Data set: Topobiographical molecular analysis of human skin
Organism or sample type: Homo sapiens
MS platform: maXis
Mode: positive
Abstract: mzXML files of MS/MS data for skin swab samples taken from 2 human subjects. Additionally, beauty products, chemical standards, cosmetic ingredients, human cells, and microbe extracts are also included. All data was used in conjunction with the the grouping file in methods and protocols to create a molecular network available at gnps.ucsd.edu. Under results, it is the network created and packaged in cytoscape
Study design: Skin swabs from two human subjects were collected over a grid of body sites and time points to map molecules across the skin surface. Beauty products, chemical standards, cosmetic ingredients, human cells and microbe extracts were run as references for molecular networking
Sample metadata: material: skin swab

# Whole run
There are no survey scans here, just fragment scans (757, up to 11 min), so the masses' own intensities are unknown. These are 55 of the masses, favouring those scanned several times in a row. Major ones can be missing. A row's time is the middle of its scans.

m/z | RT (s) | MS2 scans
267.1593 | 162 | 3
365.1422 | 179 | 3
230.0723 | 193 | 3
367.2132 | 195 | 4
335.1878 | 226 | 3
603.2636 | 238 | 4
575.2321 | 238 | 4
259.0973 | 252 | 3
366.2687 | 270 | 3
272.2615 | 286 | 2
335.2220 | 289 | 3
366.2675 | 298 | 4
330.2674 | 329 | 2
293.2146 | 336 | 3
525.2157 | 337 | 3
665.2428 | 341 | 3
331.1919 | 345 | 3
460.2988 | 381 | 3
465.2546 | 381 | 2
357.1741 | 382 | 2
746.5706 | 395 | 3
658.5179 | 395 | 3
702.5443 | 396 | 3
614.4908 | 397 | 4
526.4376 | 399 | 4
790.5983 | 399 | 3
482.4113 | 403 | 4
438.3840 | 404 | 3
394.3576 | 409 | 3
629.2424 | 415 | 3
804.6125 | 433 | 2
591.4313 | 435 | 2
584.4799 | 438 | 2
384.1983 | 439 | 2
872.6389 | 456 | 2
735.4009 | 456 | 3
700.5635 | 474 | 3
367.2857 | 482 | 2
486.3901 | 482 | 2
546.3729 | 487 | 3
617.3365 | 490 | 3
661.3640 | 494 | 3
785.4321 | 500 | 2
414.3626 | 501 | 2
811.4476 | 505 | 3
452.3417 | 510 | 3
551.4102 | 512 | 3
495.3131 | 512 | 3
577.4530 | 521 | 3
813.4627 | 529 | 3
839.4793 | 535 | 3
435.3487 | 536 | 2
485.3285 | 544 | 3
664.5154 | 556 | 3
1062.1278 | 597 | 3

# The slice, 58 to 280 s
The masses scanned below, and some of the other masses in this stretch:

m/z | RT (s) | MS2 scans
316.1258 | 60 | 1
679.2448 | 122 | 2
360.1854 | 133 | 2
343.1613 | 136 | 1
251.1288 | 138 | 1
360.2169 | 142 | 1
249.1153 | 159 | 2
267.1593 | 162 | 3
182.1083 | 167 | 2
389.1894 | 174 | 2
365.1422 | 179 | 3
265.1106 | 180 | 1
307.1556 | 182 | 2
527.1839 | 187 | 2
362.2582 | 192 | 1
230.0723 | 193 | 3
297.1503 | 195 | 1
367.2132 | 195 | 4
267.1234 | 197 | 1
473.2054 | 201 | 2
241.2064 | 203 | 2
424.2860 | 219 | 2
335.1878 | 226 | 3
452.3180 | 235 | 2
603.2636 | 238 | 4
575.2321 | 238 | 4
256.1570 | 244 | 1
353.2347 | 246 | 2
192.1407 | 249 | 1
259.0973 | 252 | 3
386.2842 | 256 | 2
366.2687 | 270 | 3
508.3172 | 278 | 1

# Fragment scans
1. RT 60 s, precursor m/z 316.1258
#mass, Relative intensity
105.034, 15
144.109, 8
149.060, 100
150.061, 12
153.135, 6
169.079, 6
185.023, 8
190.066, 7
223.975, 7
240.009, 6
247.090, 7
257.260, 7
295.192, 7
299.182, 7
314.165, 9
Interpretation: Tentatively Diethylene glycol dibenzoate, O=C(OCCOCCOC(=O)c1ccccc1)c1ccccc1 (C18H18O5, [M+H]+). What was isolated is the M+1 isotope of that ion. Confidence 0.67.

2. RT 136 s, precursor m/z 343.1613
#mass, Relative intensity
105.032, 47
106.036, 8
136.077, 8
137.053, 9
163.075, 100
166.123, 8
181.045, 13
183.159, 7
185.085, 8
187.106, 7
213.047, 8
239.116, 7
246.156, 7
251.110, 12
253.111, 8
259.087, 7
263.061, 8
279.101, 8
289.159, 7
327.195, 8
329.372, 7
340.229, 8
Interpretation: Tentative composition C19H23N2O4+. This scan alone may not settle the call. Confidence 0.71.
Assigned peaks:
- 279.101: C18H15O3+
- 259.087: C17H11N2O+
- 239.116: C15H15N2O+
- 187.106: C8H15N2O3+
- 166.123: C10H16NO+
- 163.075: C10H11O2+
- 137.053: C3H9N2O4+
- 105.032: C7H5O+

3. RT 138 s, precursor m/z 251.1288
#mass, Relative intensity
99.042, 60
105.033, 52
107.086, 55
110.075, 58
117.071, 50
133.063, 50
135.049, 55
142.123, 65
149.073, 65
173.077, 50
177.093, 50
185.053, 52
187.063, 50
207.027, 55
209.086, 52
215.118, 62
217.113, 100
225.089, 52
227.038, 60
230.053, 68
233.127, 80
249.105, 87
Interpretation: Tentative composition C14H19O4+. May be an in-source fragment.

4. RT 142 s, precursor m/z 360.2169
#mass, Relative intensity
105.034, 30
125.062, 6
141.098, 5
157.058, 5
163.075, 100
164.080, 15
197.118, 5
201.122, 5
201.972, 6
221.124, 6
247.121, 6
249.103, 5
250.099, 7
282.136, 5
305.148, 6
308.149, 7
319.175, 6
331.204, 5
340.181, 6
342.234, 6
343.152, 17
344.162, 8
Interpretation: Tentative composition C21H30NO4+. Confidence 0.64.
Assigned peaks:
- 163.075: C10H11O2+
- 105.034: C7H5O+

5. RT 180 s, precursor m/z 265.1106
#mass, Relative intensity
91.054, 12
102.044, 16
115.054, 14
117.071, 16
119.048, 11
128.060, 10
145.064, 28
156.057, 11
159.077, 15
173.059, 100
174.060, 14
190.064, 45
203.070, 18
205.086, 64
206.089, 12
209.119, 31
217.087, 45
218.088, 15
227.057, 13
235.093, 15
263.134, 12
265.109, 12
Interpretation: Reads as metal adduct ion. Confidence 0.55.

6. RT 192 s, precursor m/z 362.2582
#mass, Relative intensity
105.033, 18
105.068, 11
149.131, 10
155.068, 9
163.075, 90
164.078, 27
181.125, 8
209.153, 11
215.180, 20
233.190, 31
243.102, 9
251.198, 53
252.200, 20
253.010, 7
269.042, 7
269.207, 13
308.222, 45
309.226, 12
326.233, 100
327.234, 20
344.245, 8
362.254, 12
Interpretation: Tentative composition C18H36NO6+. Confidence 0.51.
Assigned peaks:
- 362.254: C18H36NO6+ (precursor)
- 326.233: C18H32NO4+ (loss of 2 H2O)
- 308.222: C18H30NO3+ (loss of 3 H2O)
- 269.207: C16H29O3+ (loss of C2H7NO3)
- 251.198: C16H27O2+
- 233.190: C16H25O+
- 215.180: C16H23+
- 163.075: C10H11O2+
- 155.068: C8H11O3+
- 149.131: C11H17+
- 105.068: C8H9+
- 105.033: C7H5O+

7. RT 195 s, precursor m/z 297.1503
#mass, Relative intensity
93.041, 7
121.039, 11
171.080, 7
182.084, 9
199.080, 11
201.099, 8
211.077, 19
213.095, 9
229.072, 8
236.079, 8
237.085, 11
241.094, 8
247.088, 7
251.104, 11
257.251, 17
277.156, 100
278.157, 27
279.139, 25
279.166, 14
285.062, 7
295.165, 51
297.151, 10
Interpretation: Tentative composition C19H21O3+. This scan alone may not settle the call. Much of the strong signal is not assigned to this ion.

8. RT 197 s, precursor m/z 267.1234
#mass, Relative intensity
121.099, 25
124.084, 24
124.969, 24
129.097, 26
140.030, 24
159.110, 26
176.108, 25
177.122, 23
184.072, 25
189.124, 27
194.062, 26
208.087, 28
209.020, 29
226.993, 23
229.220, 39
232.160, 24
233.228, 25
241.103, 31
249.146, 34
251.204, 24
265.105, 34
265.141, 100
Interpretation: Tentative composition C14H19O5+. This scan alone may not settle the call.

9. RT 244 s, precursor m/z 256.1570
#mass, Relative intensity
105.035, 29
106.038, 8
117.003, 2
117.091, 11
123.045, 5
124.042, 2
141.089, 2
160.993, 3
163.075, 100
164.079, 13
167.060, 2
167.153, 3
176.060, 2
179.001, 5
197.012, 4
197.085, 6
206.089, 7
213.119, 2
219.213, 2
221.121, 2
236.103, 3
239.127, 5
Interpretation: Ion C13H22NO4+, likely [M+NH4]+ of C13H18O4; structure open. Confidence 0.97. Likely class: Benzene and substituted derivatives.
Assigned peaks:
- 239.127: C13H19O4+ (loss of NH3)
- 163.075: C10H11O2+
- 123.045: C7H7O2+
- 117.091: C6H13O2+
- 105.035: C7H5O+
Candidates for C13H18O4 [M+NH4]+, with the chance of each:
- 1-(2-hydroxypropoxy)propan-2-yl benzoate, CC(O)COCC(C)OC(=O)c1ccccc1, p=0.28
- 1-(1-hydroxypropan-2-yloxy)propan-2-yl benzoate, CC(CO)OCC(C)OC(=O)c1ccccc1, p=0.09
- 2-(2-hydroxypropoxy)propyl benzoate, CC(O)COC(C)COC(=O)c1ccccc1, p=0.07
- 2-(1-hydroxypropan-2-yloxy)propyl benzoate, CC(CO)OC(C)COC(=O)c1ccccc1, p=0.03
- other, p=0.53

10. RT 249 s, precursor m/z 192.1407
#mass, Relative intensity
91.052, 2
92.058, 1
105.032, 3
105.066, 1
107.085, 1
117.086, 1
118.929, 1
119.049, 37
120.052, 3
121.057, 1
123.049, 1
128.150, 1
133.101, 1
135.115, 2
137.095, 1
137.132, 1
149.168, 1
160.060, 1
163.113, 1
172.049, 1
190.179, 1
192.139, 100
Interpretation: Ion formula C12H18NO+; adduct and structure open. Confidence 0.92.
Assigned peaks:
- 192.139: C12H18NO+ (precursor)
- 135.115: C10H15+ (loss of C2H3NO)
- 119.049: C8H7O+ (loss of C4H11N)
- 105.032: C7H5O+ (loss of C5H13N)
- 91.052: C7H7+

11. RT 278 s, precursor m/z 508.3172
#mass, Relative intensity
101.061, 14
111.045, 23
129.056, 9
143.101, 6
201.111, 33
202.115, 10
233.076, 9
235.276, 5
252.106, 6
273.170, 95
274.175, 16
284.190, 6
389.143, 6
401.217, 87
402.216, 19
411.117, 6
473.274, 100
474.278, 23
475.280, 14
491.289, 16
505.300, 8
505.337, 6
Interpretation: Ion C24H46NO10+, likely [M+NH4]+ of C24H42O10; structure open. Confidence 0.95.
Assigned peaks:
- 473.274: C24H41O9+ (loss of H2O + NH3)
- 273.170: C14H25O5+
- 252.106: C9H18NO7+
- 201.111: C10H17O4+
- 111.045: C6H7O2+
- 101.061: C5H9O2+
Candidates for C24H42O10 [M+NH4]+, with the chance of each:
- O=C(CCCCC(=O)OCCCCOC(=O)CCCCC(=O)OCCCCO)OCCCCO, p=0.41
- other, p=0.59

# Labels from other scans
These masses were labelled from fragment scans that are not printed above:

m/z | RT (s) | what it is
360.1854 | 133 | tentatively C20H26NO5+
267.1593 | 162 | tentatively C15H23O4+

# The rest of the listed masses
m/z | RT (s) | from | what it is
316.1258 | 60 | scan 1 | perhaps an isotope peak of C18H19O5+
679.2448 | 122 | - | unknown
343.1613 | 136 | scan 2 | tentatively C19H23N2O4+
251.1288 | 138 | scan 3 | tentatively C14H19O4+
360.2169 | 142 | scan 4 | tentatively C21H30NO4+
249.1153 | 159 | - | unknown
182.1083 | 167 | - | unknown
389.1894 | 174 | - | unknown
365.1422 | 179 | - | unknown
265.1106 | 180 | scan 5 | probably a metal adduct ion
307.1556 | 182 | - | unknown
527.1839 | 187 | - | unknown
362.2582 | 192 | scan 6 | tentatively C18H36NO6+
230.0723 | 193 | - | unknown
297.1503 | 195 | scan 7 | tentatively C19H21O3+ (the spectrum may be mixed)
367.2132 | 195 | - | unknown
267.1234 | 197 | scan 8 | tentatively C14H19O5+
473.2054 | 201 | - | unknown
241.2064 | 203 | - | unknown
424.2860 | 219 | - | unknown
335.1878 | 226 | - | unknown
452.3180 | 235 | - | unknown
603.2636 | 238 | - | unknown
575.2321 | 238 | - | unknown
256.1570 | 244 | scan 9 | probably C13H18O4 [M+NH4]+
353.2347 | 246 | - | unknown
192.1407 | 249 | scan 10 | C12H18NO+
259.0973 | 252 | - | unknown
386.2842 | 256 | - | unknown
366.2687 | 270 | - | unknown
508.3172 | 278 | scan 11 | probably C24H42O10 [M+NH4]+